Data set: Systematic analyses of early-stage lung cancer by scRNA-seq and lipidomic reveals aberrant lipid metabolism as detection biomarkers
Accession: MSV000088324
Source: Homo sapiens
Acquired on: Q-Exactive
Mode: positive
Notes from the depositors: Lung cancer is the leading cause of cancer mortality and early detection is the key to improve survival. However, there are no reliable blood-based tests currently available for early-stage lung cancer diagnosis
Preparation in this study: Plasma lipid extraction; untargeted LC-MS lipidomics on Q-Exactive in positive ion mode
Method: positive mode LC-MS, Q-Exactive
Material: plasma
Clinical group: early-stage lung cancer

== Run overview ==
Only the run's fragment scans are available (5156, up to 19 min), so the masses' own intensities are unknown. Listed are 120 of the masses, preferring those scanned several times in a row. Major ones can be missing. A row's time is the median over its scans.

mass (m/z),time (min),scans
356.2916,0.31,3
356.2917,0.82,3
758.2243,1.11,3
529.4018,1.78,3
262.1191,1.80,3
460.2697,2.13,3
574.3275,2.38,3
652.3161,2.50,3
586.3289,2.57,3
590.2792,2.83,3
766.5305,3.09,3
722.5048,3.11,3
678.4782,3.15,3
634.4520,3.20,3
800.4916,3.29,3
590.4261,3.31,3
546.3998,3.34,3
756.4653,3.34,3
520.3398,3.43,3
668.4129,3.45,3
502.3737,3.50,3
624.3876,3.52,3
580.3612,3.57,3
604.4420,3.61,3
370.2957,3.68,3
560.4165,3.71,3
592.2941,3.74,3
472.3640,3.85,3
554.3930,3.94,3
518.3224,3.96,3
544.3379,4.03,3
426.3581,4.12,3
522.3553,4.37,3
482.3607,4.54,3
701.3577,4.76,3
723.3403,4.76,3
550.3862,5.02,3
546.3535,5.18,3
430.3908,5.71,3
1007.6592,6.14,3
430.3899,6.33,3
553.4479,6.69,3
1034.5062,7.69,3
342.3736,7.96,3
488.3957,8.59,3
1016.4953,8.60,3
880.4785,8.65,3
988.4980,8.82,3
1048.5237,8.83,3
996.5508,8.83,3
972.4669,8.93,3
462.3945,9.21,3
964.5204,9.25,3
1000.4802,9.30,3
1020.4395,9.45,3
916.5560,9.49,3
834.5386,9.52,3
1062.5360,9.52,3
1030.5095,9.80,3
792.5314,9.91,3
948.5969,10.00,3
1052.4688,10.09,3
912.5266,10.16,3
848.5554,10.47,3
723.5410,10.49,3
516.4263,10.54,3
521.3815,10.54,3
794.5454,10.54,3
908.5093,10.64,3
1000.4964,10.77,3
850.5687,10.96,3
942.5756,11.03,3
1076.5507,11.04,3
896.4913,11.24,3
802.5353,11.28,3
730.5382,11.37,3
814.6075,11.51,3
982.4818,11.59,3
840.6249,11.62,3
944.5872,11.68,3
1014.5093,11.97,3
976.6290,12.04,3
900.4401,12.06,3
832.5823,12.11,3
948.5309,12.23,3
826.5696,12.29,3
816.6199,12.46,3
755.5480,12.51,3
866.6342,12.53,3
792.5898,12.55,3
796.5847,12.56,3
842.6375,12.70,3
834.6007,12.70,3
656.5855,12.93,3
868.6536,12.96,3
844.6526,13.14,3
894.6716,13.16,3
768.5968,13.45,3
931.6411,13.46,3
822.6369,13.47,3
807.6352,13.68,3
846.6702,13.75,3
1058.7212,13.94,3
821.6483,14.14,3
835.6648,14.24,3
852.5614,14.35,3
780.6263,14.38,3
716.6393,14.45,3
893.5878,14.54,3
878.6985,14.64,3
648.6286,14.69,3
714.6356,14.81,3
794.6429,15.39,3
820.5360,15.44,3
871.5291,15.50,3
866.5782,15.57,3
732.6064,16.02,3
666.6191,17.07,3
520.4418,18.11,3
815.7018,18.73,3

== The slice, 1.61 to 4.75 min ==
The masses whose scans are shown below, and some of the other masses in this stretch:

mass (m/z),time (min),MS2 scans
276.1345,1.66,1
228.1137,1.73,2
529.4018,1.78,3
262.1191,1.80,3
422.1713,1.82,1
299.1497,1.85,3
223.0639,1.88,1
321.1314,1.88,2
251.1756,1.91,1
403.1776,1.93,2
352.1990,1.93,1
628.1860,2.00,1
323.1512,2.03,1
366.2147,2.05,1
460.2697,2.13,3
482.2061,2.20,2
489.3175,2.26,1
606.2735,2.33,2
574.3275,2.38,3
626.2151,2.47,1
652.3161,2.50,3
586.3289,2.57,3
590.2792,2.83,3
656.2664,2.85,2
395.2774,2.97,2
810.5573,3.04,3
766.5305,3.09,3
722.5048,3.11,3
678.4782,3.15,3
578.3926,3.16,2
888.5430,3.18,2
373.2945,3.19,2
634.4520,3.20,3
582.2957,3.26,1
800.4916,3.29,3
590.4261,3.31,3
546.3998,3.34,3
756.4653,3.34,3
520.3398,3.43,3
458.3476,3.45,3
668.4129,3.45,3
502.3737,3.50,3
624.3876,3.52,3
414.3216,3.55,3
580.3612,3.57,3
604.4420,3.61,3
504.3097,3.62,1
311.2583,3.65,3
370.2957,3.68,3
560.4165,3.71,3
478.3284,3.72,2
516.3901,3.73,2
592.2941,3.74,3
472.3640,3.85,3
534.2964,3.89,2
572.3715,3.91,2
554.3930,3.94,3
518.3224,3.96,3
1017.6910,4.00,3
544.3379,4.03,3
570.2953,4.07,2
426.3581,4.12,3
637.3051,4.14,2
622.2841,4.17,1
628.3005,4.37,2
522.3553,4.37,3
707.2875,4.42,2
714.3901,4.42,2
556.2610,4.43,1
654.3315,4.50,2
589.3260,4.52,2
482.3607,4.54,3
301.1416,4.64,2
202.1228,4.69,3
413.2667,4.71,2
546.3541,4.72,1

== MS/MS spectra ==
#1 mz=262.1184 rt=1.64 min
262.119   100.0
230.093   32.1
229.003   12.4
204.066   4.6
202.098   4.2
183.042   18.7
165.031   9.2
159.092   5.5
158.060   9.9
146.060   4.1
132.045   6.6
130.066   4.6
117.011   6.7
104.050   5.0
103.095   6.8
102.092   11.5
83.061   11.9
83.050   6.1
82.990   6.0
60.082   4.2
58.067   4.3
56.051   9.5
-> [M+H]+ of C13H15N3O3, probably methyl N-(1,5-dimethyl-3-oxo-2-phenylpyrazol-4-yl)carbamate, COC(=O)Nc1c(C)n(C)n(-c2ccccc2)c1=O. (p = 0.71).
Assigned peaks:
- 58.067 = C3H8N+
- 60.082 = C3H10N+
- 83.050 = C5H7O+ (loss of C8H9N3O2)
- 83.061 = C4H7N2+ (loss of C9H9NO3)
- 102.092 = C5H12NO+ (loss of C8H4N2O2)
- 104.050 = C7H6N+ (loss of C6H10N2O3)
- 130.066 = C9H8N+ (loss of C4H8N2O3)
- 132.045 = C8H6NO+ (loss of C5H10N2O2)
- 146.060 = C9H8NO+ (loss of C4H8N2O2)
- 158.060 = C10H8NO+ (loss of C3H8N2O2)
- 159.092 = C10H11N2+ (loss of C3H5NO3)
- 165.031 = C7H5N2O3+ (loss of C6H11N)
- 202.098 = C11H12N3O+ (loss of C2H4O2)
- 204.066 = C11H10NO3+ (loss of C2H6N2)
- 230.093 = C12H12N3O2+ (loss of CH4O)
- 262.119 = C13H16N3O3+ (precursor)
Structure candidates for C13H15N3O3 [M+H]+, most likely first:
- methyl N-(1,5-dimethyl-3-oxo-2-phenylpyrazol-4-yl)carbamate, COC(=O)Nc1c(C)n(C)n(-c2ccccc2)c1=O 71%
- none of these 29%

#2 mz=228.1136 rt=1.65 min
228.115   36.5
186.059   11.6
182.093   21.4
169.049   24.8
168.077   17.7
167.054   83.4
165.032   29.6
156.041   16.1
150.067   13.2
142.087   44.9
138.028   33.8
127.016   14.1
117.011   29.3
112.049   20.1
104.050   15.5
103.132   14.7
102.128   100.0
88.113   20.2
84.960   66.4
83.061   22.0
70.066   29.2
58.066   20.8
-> The ion is C13H14N3O+. This ion alone may not settle the call. Some main peaks are unassigned, so the spectrum may be mixed.

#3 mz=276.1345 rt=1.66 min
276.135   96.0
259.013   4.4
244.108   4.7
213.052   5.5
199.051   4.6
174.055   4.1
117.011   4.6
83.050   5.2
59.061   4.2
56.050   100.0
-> Likely formula C14H17N3O3 ([M+H]+, ion C14H18N3O3+). (p = 0.77).
Assigned peaks:
- 56.050 = C3H6N+
- 59.061 = C2H7N2+
- 83.050 = C5H7O+ (loss of C9H11N3O2)
- 174.055 = C10H8NO2+ (loss of C4H10N2O)
- 199.051 = C11H7N2O2+
- 244.108 = C13H14N3O2+ (loss of CH4O)
- 276.135 = C14H18N3O3+ (precursor)

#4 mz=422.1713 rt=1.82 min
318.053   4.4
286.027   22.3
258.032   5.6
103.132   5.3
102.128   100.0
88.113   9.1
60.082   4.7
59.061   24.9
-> Low-mass fragments fit 102.128 C6H16N+, 88.113 C5H14N+, 59.061 C2H7N2+. Tentative formulas, best first: C23H24N3O5+ 0.28. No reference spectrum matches.

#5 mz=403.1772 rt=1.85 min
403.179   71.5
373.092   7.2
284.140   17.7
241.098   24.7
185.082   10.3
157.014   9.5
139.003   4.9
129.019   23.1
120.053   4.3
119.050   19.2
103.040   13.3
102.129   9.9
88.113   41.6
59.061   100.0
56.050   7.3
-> Low-mass fragments fit 103.040 C4H7O3+, 102.129 C6H16N+, 88.113 C5H14N+, 59.061 C2H7N2+, 56.050 C3H6N+. Tentative formulas, best first: C23H23N4O3+ 0.30. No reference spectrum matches.

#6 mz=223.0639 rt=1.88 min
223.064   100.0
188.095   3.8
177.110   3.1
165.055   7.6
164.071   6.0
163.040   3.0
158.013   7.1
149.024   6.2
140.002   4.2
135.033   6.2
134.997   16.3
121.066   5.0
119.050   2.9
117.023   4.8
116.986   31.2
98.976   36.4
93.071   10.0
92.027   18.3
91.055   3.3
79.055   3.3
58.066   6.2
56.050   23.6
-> Likely formula C11H11ClN2O ([M+H]+, ion C11H12ClN2O+). (p = 0.74).
Assigned peaks:
- 56.050 = C3H6N+ (loss of C8H6ClNO)
- 58.066 = C3H8N+ (loss of C8H4ClNO)
- 79.055 = C6H7+ (loss of C5H5ClN2O)
- 91.055 = C7H7+ (loss of C4H5ClN2O)
- 92.027 = C3H7ClN+ (loss of C8H5NO)
- 93.071 = C7H9+ (loss of C4H3ClN2O)
- 98.976 = C3ClN2+ (loss of C8H12O)
- 116.986 = C3H2ClN2O+ (loss of C8H10)
- 117.023 = C4H6ClN2+ (loss of C7H6O)
- 119.050 = C8H7O+ (loss of C3H5ClN2)
- 121.066 = C8H9O+ (loss of C3H3ClN2)
- 135.033 = C4H8ClN2O+ (loss of C7H4)
- 140.002 = C7H5ClO+•
- 188.095 = C11H12N2O+•
- 223.064 = C11H12ClN2O+ (precursor)
Structure candidates for C11H11ClN2O [M+H]+, most likely first:
- 4-chloro-1,5-dimethyl-2-phenylpyrazol-3-one, Cc1c(Cl)c(=O)n(-c2ccccc2)n1C 39%
- none of these 61%

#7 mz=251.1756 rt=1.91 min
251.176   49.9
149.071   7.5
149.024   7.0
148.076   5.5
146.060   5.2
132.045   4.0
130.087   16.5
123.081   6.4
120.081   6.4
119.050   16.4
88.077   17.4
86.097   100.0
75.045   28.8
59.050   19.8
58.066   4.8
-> Likely formula C14H22N2O2 ([M+H]+, ion C14H23N2O2+). (p = 0.86).
Assigned peaks:
- 58.066 = C3H8N+ (loss of C11H15NO2)
- 59.050 = C3H7O+ (loss of C11H16N2O)
- 75.045 = C3H7O2+ (loss of C11H16N2)
- 86.097 = C5H12N+ (loss of C9H11NO2)
- 88.077 = C4H10NO+ (loss of C10H13NO)
- 119.050 = C8H7O+ (loss of C6H16N2O)
- 120.081 = C8H10N+ (loss of C6H13NO2)
- 123.081 = C8H11O+ (loss of C6H12N2O)
- 130.087 = C6H12NO2+ (loss of C8H11N)
- 132.045 = C8H6NO+
- 148.076 = C9H10NO+ (loss of C5H13NO)
- 149.071 = C8H9N2O+ (loss of C6H14O)
- 251.176 = C14H23N2O2+ (precursor)

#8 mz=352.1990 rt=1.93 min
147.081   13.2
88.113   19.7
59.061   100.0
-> Low-mass fragments fit 88.113 C5H14N+, 59.061 C2H7N2+. Tentative formulas, best first: C16H26N5O4+ 0.10. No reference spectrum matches.

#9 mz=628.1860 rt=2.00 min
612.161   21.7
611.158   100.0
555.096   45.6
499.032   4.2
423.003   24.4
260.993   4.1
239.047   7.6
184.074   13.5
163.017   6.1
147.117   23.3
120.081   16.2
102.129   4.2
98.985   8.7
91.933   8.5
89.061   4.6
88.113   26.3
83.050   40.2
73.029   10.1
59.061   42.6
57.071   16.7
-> Formula C38H27N3O5 ([M+Na]+), rings plus double bonds: 27. No structure assigned.
Assigned peaks:
- 57.071 = C4H9+
- 59.061 = C2H7N2+
- 73.029 = C3H5O2+
- 83.050 = C5H7O+
- 120.081 = C8H10N+
- 611.158 = C38H24N2NaO5+ (loss of NH3)

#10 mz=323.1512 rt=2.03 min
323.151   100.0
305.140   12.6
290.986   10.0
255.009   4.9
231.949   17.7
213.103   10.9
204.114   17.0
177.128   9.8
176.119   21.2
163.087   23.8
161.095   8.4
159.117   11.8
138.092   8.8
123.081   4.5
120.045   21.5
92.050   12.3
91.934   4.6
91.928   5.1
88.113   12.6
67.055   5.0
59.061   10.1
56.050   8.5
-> Low-mass fragments fit 159.117 C12H15+, 92.050 C6H6N+, 88.113 C5H14N+, 67.055 C5H7+, 59.061 C2H7N2+, 56.050 C3H6N+. Tentative formulas, best first: C18H19N4O2+ 0.48. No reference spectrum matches.

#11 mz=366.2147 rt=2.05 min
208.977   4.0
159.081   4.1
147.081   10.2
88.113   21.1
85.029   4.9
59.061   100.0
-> Low-mass fragments fit 88.113 C5H14N+, 59.061 C2H7N2+. Tentative formulas, best first: C17H28N5O4+ 0.24. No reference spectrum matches.

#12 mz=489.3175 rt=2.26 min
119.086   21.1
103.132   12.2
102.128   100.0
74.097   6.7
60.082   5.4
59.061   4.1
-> Low-mass fragments fit 119.086 C9H11+, 102.128 C6H16N+, 74.097 C4H12N+, 60.082 C3H10N+. Tentative formulas, best first: C24H45N2O8+ 0.22. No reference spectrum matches.

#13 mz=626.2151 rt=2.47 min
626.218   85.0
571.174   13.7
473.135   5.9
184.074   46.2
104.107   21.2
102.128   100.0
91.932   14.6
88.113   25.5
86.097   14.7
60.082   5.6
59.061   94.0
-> Low-mass fragments fit 104.107 C5H14NO+, 102.128 C6H16N+, 88.113 C5H14N+, 86.097 C5H12N+, 60.082 C3H10N+, 59.061 C2H7N2+. Often a marker: 104.107 (choline); isomers are possible. No formula scored well. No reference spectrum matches.

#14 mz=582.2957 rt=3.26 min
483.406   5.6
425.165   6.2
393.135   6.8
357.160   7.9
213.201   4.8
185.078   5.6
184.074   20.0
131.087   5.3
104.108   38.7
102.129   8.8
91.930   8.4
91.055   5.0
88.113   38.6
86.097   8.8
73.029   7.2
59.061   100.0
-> Best ion formula, uncertain: C28H50KNO7P+. This scan alone may not settle the call. Some main peaks are unassigned, so the spectrum may be mixed.

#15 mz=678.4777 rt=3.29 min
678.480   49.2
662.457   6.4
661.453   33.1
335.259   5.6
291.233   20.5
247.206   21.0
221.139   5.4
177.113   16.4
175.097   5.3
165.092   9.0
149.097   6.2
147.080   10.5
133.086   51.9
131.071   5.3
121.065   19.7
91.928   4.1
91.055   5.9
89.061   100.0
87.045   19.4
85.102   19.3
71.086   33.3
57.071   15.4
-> Likely formula C35H64O11 ([M+NH4]+, ion C35H68NO11+). (p = 0.96). Class: Phenol ethers.
Assigned peaks:
- 57.071 = C4H9+
- 71.086 = C5H11+
- 85.102 = C6H13+
- 87.045 = C4H7O2+
- 89.061 = C4H9O2+
- 91.055 = C7H7+
- 121.065 = C8H9O+
- 131.071 = C6H11O3+
- 133.086 = C6H13O3+
- 147.080 = C10H11O+
- 149.097 = C10H13O+
- 165.092 = C10H13O2+
- 175.097 = C8H15O4+
- 177.113 = C8H17O4+
- 221.139 = C10H21O5+
- 247.206 = C17H27O+
- 291.233 = C19H31O2+
- 335.259 = C21H35O3+
- 661.453 = C35H65O11+ (loss of NH3)
- 678.480 = C35H68NO11+ (precursor)
Structure candidates for C35H64O11 [M+NH4]+, most likely first:
- CCCCCCCCCc1ccc(OCCOCCOCCOCCOCCOCCOCCOCCOCCOCCO)cc1 29%
- CCCCCCC(C)(C)c1ccc(OCCOCCOCCOCCOCCOCCOCCOCCOCCOCCO)cc1 14%
- CC(C)C(C)CC(C)(C)c1ccc(OCCOCCOCCOCCOCCOCCOCCOCCOCCOCCO)cc1 6%
- CC(C)CCCCCCc1ccc(OCCOCCOCCOCCOCCOCCOCCOCCOCCOCCO)cc1 3%
- none of these 48%

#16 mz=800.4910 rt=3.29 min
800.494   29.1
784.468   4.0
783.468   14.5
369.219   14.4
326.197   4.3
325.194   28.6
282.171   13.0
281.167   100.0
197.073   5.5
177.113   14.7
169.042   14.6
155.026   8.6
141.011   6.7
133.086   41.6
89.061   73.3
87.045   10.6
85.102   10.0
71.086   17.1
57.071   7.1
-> Neutral losses: NH3 to 783.468. Low-mass fragments fit 89.061 C4H9O2+, 87.045 C4H7O2+, 85.102 C6H13+, 71.086 C5H11+, 57.071 C4H9+. Often a marker: 89.061 (polyethylene glycol unit); isomers are possible. No formula scored well. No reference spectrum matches.

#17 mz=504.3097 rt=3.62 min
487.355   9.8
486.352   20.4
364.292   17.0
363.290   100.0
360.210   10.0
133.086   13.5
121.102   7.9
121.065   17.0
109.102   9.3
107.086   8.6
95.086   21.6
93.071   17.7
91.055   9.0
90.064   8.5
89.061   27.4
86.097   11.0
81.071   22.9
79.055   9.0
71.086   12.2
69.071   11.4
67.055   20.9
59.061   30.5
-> [M+H]+ of LPE 20:3, C25H46NO7P (rule-based lipid annotation).
Assigned peaks:
- 67.055 = C5H7+
- 69.071 = C5H9+
- 71.086 = C5H11+
- 79.055 = C6H7+
- 81.071 = C6H9+
- 91.055 = C7H7+
- 93.071 = C7H9+
- 95.086 = C7H11+
- 107.086 = C8H11+
- 109.102 = C8H13+
- 121.065 = C8H9O+
- 121.102 = C9H13+
- 363.290 = C23H39O3+ (loss of C2H8NO4P)

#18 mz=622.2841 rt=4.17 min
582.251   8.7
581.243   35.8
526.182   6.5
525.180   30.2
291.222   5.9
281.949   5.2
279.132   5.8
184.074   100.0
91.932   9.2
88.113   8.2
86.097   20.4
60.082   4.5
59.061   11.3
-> Low-mass fragments fit 88.113 C5H14N+, 86.097 C5H12N+, 59.061 C2H7N2+. No formula scored well. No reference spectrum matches.

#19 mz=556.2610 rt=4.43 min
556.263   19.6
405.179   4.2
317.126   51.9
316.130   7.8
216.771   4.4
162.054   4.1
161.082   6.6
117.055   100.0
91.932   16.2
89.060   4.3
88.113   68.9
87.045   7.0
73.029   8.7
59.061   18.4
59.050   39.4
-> The ion is C23H42NO14+. (p = 0.91). Class: Carboxylic acids and derivatives.
Assigned peaks:
- 59.050 = C3H7O+
- 73.029 = C3H5O2+
- 87.045 = C4H7O2+
- 89.060 = C4H9O2+
- 117.055 = C5H9O3+
- 161.082 = C7H13O4+
- 317.126 = C14H21O8+
- 405.179 = C18H29O10+ (loss of C5H13NO4)
- 556.263 = C23H42NO14+ (precursor)

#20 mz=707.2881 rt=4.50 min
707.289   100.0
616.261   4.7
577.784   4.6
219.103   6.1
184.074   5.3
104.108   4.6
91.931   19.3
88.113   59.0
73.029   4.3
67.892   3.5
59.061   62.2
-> Best ion formula, uncertain: C34H54KO9P2+. This ion alone may not settle the call. Some main peaks are unassigned, so the spectrum may be mixed.

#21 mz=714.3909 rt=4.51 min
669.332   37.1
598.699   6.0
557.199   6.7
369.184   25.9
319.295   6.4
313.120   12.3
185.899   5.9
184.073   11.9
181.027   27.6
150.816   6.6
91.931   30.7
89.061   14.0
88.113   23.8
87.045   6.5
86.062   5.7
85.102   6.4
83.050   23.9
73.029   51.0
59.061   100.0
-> Low-mass fragments fit 89.061 C4H9O2+, 88.113 C5H14N+, 87.045 C4H7O2+, 85.102 C6H13+, 73.029 C3H5O2+, 59.061 C2H7N2+. No formula scored well. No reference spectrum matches.

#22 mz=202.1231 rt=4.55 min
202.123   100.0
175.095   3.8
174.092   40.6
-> Tentatively 6-ethoxy-2,4-dimethylquinoline, CCOc1ccc2nc(C)cc(C)c2c1 (C13H15NO, [M+H]+). (p = 0.67). Class: Quinolines and derivatives.
Assigned peaks:
- 174.092 = C11H12NO+ (loss of C2H4)
- 202.123 = C13H16NO+ (precursor)
Structure candidates for C13H15NO [M+H]+, most likely first:
- 6-ethoxy-2,4-dimethylquinoline, CCOc1ccc2nc(C)cc(C)c2c1 67%
- none of these 33%

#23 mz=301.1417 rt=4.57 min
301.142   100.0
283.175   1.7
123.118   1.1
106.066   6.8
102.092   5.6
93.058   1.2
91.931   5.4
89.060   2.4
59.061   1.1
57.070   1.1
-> Low-mass fragments fit 123.118 C9H15+, 106.066 C7H8N+, 89.060 C4H9O2+, 59.061 C2H7N2+, 57.070 C4H9+. Often a marker: 89.060 (polyethylene glycol unit); isomers are possible. No formula scored well. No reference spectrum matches.

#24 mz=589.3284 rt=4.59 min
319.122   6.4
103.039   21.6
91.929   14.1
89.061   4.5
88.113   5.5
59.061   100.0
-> Low-mass fragments fit 103.039 C4H7O3+, 88.113 C5H14N+, 59.061 C2H7N2+. No formula scored well. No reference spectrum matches.

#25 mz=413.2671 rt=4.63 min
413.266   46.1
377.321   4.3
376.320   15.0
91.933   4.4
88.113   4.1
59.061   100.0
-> The ion is C24H38NaO4+. This scan alone may not settle the call. Some main peaks are unassigned, so the spectrum may be mixed.

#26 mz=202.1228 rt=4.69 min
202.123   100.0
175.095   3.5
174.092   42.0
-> Tentatively 6-ethoxy-2,4-dimethylquinoline, CCOc1ccc2nc(C)cc(C)c2c1 (C13H15NO, [M+H]+). (p = 0.67). Class: Quinolines and derivatives.
Assigned peaks:
- 174.092 = C11H12NO+ (loss of C2H4)
- 202.123 = C13H16NO+ (precursor)
Structure candidates for C13H15NO [M+H]+, most likely first:
- 6-ethoxy-2,4-dimethylquinoline, CCOc1ccc2nc(C)cc(C)c2c1 67%
- none of these 33%

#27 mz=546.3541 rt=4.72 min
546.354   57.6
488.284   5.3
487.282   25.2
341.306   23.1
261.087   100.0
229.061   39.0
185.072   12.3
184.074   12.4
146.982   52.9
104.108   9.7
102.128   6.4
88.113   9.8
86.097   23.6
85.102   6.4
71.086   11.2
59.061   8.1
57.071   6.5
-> Probably LPC 18:0, C26H54NO7P, as [M+Na]+. (p = 0.73).
Assigned peaks:
- 57.071 = C4H9+
- 71.086 = C5H11+
- 85.102 = C6H13+
- 86.097 = C5H12N+
- 88.113 = C5H14N+
- 102.128 = C6H16N+
- 104.108 = C5H14NO+
- 146.982 = C2H5NaO4P+
- 229.061 = C8H15NaO4P+
- 261.087 = C9H19NaO5P+
- 341.306 = C21H41O3+
- 487.282 = C23H45NaO7P+ (loss of C3H9N)
- 546.354 = C26H54NNaO7P+ (precursor)

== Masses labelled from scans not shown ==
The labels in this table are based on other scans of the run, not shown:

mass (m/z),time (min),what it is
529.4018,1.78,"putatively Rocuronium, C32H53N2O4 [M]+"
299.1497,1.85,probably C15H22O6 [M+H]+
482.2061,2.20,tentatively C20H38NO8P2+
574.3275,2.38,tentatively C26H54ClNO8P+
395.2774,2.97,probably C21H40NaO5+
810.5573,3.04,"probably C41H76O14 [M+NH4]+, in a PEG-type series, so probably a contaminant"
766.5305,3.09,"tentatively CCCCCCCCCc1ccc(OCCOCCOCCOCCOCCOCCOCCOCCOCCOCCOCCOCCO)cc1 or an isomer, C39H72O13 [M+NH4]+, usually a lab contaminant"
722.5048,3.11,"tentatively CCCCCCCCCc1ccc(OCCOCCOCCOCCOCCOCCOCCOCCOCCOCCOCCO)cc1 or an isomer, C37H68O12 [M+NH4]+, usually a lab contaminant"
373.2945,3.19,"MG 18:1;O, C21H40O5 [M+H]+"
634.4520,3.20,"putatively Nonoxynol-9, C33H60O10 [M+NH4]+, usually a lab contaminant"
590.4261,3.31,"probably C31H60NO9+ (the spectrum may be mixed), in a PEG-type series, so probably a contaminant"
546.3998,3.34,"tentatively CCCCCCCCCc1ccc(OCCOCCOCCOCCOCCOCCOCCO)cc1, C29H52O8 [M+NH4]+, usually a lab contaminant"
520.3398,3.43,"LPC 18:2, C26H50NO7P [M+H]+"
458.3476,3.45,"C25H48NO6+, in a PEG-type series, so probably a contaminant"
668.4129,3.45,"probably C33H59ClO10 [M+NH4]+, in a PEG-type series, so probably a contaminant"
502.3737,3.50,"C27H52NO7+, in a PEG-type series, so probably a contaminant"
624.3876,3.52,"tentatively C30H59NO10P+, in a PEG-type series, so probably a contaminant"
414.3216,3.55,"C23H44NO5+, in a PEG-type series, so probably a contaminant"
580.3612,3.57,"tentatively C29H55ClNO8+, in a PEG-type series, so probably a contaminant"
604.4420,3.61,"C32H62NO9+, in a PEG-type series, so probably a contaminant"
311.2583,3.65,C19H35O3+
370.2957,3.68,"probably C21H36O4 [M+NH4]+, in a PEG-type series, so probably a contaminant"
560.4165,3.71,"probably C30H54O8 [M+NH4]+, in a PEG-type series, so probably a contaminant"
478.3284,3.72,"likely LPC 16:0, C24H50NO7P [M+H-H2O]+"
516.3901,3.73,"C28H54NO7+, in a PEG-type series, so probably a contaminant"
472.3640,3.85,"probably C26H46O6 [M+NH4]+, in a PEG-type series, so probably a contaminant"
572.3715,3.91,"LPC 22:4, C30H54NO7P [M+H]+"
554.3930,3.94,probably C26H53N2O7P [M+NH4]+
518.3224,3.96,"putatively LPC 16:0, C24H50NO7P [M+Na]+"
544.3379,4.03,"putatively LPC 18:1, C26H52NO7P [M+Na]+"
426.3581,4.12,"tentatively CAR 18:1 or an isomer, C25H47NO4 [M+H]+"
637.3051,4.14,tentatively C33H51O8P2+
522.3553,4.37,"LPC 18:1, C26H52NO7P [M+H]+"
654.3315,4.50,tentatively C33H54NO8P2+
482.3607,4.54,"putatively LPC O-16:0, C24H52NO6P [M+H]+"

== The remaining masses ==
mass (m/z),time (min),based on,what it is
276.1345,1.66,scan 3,probably C14H17N3O3 [M+H]+
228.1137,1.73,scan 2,probably C13H14N3O+ (the spectrum may be mixed)
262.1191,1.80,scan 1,"likely methyl N-(1,5-dimethyl-3-oxo-2-phenylpyrazol-4-yl)carbamate, C13H15N3O3 [M+H]+"
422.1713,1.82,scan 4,unlabelled
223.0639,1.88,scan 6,probably C11H11ClN2O [M+H]+
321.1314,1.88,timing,probably [M+Na]+ of the molecule that gives 299.1497 (C15H22O6)
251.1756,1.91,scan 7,probably C14H22N2O2 [M+H]+
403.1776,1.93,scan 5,unlabelled
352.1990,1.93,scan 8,unlabelled
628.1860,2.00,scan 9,probably C38H27N3O5 [M+Na]+
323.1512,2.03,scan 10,unlabelled
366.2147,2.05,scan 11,unlabelled
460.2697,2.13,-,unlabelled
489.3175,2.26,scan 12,unlabelled
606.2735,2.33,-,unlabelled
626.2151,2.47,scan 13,unlabelled
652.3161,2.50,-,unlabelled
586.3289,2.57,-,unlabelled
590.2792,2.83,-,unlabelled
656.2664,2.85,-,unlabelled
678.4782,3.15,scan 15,"probably C35H64O11 [M+NH4]+, in a PEG-type series, so probably a contaminant"
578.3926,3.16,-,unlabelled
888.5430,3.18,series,"likely an ethoxylated polymer, in a series with steps of C2H4O"
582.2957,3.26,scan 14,tentatively C28H50KNO7P+ (the spectrum may be mixed)
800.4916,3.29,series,"likely an ethoxylated polymer, in a series with steps of C2H4O"
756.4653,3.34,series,"likely an ethoxylated polymer, in a series with steps of C2H4O"
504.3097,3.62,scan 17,"LPE 20:3, C25H46NO7P [M+H]+"
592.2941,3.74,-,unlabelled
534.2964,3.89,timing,probably [M+K]+ of the molecule that gives 518.3224 (putatively LPC 16:0)
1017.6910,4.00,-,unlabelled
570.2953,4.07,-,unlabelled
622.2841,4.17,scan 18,unlabelled
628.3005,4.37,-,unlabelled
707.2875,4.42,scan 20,tentatively C34H54KO9P2+ (the spectrum may be mixed)
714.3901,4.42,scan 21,unlabelled
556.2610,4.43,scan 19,C23H42NO14+
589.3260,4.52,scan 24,unlabelled
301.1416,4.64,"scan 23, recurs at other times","unlabelled (perhaps background, or a peak's tail)"
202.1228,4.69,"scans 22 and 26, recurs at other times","tentatively 6-ethoxy-2,4-dimethylquinoline, C13H15NO [M+H]+ (perhaps background, or a peak's tail)"
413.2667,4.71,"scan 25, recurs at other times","probably C24H38NaO4+ (the spectrum may be mixed) (perhaps background, or a peak's tail)"
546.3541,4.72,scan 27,"likely LPC 18:0, C26H54NO7P [M+Na]+"

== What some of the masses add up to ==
- At 1.85 min, 2 masses probably come from one molecule, C15H22O6: 299.1497 [M+H]+ and 321.1314 [M+Na]+.
- At 3.96 min, 2 masses probably come from one molecule, putatively LPC 16:0 (C24H50NO7P): 518.3224 [M+Na]+ and 534.2964 [M+K]+.